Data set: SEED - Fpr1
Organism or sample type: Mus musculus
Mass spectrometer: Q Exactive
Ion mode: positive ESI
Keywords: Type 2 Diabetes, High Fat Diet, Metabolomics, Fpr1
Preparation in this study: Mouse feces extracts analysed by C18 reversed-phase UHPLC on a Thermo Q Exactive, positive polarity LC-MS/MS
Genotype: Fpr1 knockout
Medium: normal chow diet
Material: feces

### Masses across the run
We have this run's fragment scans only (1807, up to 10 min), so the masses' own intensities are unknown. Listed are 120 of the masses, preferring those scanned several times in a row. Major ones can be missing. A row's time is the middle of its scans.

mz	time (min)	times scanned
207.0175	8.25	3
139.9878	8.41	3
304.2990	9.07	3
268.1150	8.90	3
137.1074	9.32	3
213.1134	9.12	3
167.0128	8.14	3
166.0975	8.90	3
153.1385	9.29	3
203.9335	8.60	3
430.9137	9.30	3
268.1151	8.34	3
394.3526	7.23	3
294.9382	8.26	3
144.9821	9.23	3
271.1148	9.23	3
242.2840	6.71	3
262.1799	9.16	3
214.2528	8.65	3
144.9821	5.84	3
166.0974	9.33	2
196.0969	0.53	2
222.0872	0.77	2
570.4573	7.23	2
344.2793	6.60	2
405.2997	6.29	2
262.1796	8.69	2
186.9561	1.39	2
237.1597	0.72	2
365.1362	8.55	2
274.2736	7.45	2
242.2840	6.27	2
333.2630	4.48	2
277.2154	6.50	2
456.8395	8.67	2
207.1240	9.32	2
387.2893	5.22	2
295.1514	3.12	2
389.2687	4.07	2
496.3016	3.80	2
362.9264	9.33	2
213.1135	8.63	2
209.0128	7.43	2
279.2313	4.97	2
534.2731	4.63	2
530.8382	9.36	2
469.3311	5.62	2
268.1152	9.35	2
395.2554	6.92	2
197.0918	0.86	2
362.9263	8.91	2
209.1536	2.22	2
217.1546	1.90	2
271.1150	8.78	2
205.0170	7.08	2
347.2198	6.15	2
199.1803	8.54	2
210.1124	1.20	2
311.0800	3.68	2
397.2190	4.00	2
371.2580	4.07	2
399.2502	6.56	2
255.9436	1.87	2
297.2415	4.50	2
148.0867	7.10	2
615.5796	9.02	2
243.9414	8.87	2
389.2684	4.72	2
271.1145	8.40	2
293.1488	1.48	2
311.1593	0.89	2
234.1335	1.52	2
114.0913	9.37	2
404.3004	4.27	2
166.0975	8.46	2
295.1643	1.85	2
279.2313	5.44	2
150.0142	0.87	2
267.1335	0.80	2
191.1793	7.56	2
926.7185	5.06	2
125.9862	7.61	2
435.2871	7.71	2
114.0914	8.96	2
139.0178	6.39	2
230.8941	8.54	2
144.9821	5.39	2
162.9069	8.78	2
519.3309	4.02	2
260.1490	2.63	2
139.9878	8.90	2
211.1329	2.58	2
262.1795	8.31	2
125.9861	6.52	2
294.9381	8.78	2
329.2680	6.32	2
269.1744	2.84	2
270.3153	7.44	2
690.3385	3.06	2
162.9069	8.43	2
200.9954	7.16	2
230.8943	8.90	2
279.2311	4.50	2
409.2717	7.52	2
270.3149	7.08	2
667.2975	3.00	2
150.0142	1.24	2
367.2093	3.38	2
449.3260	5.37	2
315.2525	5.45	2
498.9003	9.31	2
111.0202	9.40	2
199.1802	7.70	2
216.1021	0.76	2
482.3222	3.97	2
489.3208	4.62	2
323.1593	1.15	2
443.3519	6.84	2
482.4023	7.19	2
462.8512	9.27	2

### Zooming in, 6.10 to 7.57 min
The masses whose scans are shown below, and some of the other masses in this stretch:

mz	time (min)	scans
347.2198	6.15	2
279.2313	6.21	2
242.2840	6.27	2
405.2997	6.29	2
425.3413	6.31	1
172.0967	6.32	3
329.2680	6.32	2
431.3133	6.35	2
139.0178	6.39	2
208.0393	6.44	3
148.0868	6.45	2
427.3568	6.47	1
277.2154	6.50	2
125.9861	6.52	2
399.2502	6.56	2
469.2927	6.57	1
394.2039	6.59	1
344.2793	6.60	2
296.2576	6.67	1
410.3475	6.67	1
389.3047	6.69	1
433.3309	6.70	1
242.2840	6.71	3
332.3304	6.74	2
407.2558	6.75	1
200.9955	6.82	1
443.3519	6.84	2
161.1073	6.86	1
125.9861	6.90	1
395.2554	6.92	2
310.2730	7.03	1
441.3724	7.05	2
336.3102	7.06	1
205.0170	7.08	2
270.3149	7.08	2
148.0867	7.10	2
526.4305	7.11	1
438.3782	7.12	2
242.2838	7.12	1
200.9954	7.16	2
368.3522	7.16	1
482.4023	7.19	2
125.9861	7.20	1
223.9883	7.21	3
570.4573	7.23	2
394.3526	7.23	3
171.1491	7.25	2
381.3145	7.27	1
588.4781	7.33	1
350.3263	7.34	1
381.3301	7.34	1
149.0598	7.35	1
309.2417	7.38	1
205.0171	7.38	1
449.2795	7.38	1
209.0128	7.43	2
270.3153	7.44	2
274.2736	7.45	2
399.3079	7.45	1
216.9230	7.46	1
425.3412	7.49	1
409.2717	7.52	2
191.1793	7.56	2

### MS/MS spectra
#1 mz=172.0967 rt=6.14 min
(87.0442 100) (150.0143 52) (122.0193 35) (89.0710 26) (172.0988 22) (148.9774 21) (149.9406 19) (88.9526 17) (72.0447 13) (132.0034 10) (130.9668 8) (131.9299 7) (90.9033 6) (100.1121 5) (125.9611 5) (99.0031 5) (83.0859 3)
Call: Tentative composition C8H14NO3+. Some main peaks are unassigned, so the spectrum may be mixed.

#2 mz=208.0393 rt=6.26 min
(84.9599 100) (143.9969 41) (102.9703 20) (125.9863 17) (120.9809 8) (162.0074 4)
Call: Likely calcium adduct ion: CaC7H10N3O2+.

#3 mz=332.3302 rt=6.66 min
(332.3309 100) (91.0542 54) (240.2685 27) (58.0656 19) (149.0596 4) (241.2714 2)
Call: [M]+ of C23H42N; probably Benzyl-dimethyl-tetradecylammonium, CCCCCCCCCCCCCC[N+](C)(C)Cc1ccccc1 or a near isomer. Likely class: Benzene and substituted derivatives.
Fragment ions:
  332.3309: C23H42N+ precursor
  240.2685: C16H34N+ (loss of C7H8)
  91.0542: C7H7+
  58.0656: C3H8N+

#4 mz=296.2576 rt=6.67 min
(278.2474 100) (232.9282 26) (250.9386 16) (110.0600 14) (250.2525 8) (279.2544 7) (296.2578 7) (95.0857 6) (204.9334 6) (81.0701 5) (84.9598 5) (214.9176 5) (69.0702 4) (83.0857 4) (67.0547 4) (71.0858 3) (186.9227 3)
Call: Ion formula C18H34NO2+; adduct and structure open.
Fragment ions:
  296.2578: C18H34NO2+ precursor
  278.2474: C18H32NO+ (loss of H2O)
  250.2525: C17H32N+ (loss of CH2O2)
  110.0600: C6H8NO+
  95.0857: C7H11+
  81.0701: C6H9+

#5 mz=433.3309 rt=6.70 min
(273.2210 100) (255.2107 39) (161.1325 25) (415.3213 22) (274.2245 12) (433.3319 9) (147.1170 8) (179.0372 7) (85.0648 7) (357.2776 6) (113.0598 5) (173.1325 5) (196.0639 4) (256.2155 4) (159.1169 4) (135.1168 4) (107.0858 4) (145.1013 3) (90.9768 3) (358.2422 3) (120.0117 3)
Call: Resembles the [M+H]+ spectrum of Tigogenin (CC1CCC2(OC1)OC1CC3C4CCC5CC(O)CCC5(C)C4CCC3(C)C1C2C, m/z 417.3363); the precursor differs by +O. (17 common, 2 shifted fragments) Formula C27H44O4, [M+H]+. Treat the relationship as a lead only.
Fragment ions:
  433.3319: C27H45O4+ precursor
  273.2210: C19H29O+
  255.2107: C19H27+
  173.1325: C13H17+
  161.1325: C12H17+
  159.1169: C12H15+
  147.1170: C11H15+
  145.1013: C11H13+
  135.1168: C10H15+
  107.0858: C8H11+
  85.0648: C5H9O+

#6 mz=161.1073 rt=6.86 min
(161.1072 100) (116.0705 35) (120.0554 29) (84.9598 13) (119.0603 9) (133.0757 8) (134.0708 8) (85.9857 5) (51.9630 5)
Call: Tentative composition C10H13N2+. The call may need more than this one scan.

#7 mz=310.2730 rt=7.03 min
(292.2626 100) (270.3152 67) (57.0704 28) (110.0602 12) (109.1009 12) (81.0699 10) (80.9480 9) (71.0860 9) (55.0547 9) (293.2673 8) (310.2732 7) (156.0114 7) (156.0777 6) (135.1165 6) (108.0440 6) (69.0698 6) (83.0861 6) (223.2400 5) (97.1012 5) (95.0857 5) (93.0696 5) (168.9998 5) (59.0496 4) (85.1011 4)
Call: Ion formula C19H36NO2+; adduct and structure open.
Fragment ions:
  310.2732: C19H36NO2+ precursor
  292.2626: C19H34NO+ (loss of H2O)
  135.1165: C10H15+
  110.0602: C6H8NO+
  109.1009: C8H13+
  108.0440: C6H6NO+
  97.1012: C7H13+
  95.0857: C7H11+
  93.0696: C7H9+
  85.1011: C6H13+
  83.0861: C6H11+
  81.0699: C6H9+
  71.0860: C5H11+
  69.0698: C5H9+
  59.0496: C3H7O+
  57.0704: C4H9+
  55.0547: C4H7+

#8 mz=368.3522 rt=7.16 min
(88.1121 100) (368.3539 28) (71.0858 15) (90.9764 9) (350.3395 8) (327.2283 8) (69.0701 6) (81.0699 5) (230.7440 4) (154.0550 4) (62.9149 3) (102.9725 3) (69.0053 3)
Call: C23H46NO2+; most likely C23H45NO2 as [M+H]+. No structure assigned.
Fragment ions:
  368.3539: C23H46NO2+ precursor
  88.1121: C5H14N+
  81.0699: C6H9+
  71.0858: C5H11+
  69.0701: C5H9+

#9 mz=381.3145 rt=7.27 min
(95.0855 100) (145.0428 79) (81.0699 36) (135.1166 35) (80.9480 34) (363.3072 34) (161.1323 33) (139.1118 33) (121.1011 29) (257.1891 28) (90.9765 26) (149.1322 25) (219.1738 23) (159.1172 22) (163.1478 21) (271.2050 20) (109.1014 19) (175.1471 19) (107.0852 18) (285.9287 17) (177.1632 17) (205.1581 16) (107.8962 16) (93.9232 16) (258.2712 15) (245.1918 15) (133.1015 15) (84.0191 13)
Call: Tentative composition C27H41O+.
Fragment ions:
  271.2050: C19H27O+
  257.1891: C18H25O+
  219.1738: C15H23O+
  205.1581: C14H21O+
  177.1632: C13H21+
  163.1478: C12H19+
  161.1323: C12H17+
  159.1172: C12H15+
  149.1322: C11H17+
  139.1118: C9H15O+
  135.1166: C10H15+
  133.1015: C10H13+
  121.1011: C9H13+
  109.1014: C8H13+
  107.0852: C8H11+
  95.0855: C7H11+
  81.0699: C6H9+

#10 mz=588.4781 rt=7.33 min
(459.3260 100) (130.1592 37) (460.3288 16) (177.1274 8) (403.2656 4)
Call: Ranked ion formulas (unconfirmed): C40H62NO2+, score 0.45. Small ions: 130.1592 C8H20N+.

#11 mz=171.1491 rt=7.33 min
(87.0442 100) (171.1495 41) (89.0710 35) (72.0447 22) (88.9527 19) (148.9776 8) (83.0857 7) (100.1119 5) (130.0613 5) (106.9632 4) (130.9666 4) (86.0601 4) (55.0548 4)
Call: C9H19N2O+; most likely C9H18N2O as [M+H]+. No structure assigned. Some main peaks are unassigned, so the spectrum may be mixed.

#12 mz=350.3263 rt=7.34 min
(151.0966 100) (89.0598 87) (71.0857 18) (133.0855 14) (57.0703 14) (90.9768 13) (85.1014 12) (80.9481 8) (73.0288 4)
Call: Tentatively 2-[2-(2-tridecoxyethoxy)ethoxy]ethanol, CCCCCCCCCCCCCOCCOCCOCCO or a related isomer (C19H40O4, [M+NH4]+). Likely class: Organooxygen compounds.
Fragment ions:
  151.0966: C6H15O4+
  85.1014: C6H13+
  73.0288: C3H5O2+
  71.0857: C5H11+
  57.0703: C4H9+

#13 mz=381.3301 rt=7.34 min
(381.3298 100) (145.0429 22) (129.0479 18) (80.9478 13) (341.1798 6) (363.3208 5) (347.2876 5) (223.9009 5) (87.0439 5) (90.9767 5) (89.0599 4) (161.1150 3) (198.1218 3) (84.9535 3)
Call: Mass differences fit H2O to 363.3208. Small ions: 89.0599 C4H9O2+, 87.0439 C4H7O2+.

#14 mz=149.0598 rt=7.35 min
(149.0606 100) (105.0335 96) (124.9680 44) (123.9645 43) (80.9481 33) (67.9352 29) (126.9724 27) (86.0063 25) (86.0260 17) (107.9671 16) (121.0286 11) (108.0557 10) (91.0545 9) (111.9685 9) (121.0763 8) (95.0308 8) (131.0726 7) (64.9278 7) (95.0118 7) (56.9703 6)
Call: Tentative composition C9H9O2+.

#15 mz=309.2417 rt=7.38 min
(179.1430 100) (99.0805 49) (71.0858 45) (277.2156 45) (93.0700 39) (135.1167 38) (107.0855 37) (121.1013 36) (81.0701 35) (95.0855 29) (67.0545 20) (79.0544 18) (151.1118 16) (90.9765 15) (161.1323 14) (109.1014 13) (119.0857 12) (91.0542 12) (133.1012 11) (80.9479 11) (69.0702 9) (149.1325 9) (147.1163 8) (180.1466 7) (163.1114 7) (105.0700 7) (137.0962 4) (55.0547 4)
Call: Tentatively the lipid FA 18:3;O methyl ester (C19H32O3, [M+H]+).
Fragment ions:
  277.2156: C18H29O2+ (loss of CH4O)
  179.1430: C12H19O+
  163.1114: C11H15O+
  161.1323: C12H17+
  151.1118: C10H15O+
  149.1325: C11H17+
  147.1163: C11H15+
  137.0962: C9H13O+
  135.1167: C10H15+
  133.1012: C10H13+
  121.1013: C9H13+
  119.0857: C9H11+
  109.1014: C8H13+
  107.0855: C8H11+
  105.0700: C8H9+
  99.0805: C6H11O+
  95.0855: C7H11+
  93.0700: C7H9+
  91.0542: C7H7+
  81.0701: C6H9+
  79.0544: C6H7+
  71.0858: C5H11+
  69.0702: C5H9+
  67.0545: C5H7+
  55.0547: C4H7+

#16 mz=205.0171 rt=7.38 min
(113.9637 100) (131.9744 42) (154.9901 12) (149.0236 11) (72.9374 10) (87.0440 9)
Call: Likely inorganic or metal-containing ion.

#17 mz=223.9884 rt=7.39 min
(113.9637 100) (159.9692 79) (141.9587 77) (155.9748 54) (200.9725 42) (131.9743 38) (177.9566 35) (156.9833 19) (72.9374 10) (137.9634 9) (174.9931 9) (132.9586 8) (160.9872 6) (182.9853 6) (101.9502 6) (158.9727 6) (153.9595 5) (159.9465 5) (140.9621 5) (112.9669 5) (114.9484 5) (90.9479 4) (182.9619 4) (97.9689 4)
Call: Likely inorganic or metal-containing ion.

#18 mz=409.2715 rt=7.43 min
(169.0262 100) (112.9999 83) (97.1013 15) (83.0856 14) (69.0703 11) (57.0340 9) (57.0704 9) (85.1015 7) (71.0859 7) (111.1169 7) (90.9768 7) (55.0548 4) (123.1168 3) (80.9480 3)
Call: C20H42O6P+; most likely C20H41O6P as [M+H]+. No structure assigned.
Fragment ions:
  169.0262: C4H10O5P+
  112.9999: CH6O4P+
  111.1169: C8H15+
  97.1013: C7H13+
  85.1015: C6H13+
  83.0856: C6H11+
  71.0859: C5H11+
  69.0703: C5H9+
  57.0704: C4H9+
  57.0340: C3H5O+
Possible structures for C20H41O6P [M+H]+ (probability):
  CCCCCCCCCCCCCCCC1OCC(COP(=O)(O)OC)O1 (in silico): 0.19
  something else: 0.81

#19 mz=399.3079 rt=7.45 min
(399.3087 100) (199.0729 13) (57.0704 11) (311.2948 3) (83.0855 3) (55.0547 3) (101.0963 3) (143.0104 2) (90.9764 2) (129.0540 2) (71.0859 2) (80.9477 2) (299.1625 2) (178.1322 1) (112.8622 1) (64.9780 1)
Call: C21H44NaO5+; most likely C21H44O5 as [M+Na]+. No structure assigned. Likely class: Organooxygen compounds. Another ion of the same compound would help confirm this.
Fragment ions:
  399.3087: C21H44NaO5+ precursor
  311.2948: C20H39O2+
  129.0540: C6H9O3+
  101.0963: C6H13O+
  83.0855: C6H11+
  71.0859: C5H11+
  57.0704: C4H9+
  55.0547: C4H7+

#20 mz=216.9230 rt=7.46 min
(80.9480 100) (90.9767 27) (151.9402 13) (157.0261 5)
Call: Likely salt cluster ion: C2H2O4ClNa4+.

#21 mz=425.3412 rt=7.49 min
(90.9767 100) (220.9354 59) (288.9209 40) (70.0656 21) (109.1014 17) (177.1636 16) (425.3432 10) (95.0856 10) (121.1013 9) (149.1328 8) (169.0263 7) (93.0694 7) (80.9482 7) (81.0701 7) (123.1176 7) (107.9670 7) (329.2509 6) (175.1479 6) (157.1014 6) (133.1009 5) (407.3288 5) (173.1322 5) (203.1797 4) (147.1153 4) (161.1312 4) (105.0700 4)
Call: Small ions: 157.1014 C12H13+, 149.1328 C11H17+, 133.1009 C10H13+, 123.1176 C9H15+, 121.1013 C9H13+, 109.1014 C8H13+, 95.0856 C7H11+, 93.0694 C7H9+, 81.0701 C6H9+, 70.0656 C4H8N+.

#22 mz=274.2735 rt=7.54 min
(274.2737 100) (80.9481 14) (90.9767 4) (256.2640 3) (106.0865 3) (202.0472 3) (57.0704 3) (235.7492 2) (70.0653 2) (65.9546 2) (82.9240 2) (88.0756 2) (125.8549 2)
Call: Ion formula C16H36NO2+; adduct and structure open.

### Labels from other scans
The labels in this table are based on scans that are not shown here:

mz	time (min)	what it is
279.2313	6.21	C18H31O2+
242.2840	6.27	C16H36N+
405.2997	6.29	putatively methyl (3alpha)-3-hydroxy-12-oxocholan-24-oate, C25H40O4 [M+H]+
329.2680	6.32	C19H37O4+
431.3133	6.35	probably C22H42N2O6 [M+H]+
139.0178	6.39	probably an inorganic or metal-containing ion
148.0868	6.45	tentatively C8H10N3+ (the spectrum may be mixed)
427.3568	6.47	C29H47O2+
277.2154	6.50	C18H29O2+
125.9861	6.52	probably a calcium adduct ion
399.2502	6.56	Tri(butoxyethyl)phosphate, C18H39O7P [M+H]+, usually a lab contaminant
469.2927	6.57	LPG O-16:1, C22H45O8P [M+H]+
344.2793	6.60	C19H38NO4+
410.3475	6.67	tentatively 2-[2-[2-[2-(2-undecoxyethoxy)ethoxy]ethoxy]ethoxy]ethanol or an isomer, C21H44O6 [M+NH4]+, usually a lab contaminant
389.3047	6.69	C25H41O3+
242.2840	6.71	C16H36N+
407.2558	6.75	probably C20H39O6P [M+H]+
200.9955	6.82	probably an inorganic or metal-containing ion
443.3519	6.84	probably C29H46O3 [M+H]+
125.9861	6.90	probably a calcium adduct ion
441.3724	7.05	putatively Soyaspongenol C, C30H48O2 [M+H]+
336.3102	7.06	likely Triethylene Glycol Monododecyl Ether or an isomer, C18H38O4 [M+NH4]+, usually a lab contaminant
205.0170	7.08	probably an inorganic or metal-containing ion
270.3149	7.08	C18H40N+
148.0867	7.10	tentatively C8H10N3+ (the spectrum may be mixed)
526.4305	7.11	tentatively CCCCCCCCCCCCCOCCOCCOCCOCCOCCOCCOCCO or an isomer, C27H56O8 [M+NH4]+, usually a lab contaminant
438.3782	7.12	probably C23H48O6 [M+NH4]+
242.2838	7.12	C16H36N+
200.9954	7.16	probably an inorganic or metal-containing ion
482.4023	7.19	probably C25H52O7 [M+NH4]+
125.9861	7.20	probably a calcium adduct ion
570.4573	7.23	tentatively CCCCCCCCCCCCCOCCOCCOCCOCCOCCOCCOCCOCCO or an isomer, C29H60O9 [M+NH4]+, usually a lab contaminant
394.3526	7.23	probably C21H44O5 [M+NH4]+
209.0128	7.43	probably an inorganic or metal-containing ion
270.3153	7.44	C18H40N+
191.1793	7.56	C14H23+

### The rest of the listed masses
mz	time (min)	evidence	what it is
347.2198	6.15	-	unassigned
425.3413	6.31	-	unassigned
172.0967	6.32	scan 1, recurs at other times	tentatively C8H14NO3+ (the spectrum may be mixed) (perhaps background, or a peak's tail)
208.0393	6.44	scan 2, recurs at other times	probably a calcium adduct ion (perhaps background, or a peak's tail)
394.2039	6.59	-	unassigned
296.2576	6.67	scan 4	C18H34NO2+
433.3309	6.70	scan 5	probably C27H44O4 [M+H]+
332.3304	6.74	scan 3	likely Benzyl-dimethyl-tetradecylammonium or an isomer, C23H42N [M]+, usually a lab contaminant
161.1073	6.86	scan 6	tentatively C10H13N2+
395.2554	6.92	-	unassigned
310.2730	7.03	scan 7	C19H36NO2+
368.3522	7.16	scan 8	probably C23H45NO2 [M+H]+
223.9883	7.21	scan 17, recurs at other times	probably an inorganic or metal-containing ion (perhaps background, or a peak's tail)
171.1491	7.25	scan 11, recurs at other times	probably C9H18N2O [M+H]+ (the spectrum may be mixed) (perhaps background, or a peak's tail)
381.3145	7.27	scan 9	tentatively C27H41O+
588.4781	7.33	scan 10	unassigned
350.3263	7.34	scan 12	tentatively 2-[2-(2-tridecoxyethoxy)ethoxy]ethanol or an isomer, C19H40O4 [M+NH4]+, usually a lab contaminant
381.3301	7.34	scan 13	unassigned
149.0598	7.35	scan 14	tentatively C9H9O2+
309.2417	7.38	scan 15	tentatively FA 18:3;O methyl ester, C19H32O3 [M+H]+
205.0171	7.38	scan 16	probably an inorganic or metal-containing ion
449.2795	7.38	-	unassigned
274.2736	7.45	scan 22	probably C16H36NO2+
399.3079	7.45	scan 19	probably C21H44O5 [M+Na]+
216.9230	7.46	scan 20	probably a salt cluster ion
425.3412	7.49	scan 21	unassigned
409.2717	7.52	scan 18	probably C20H41O6P [M+H]+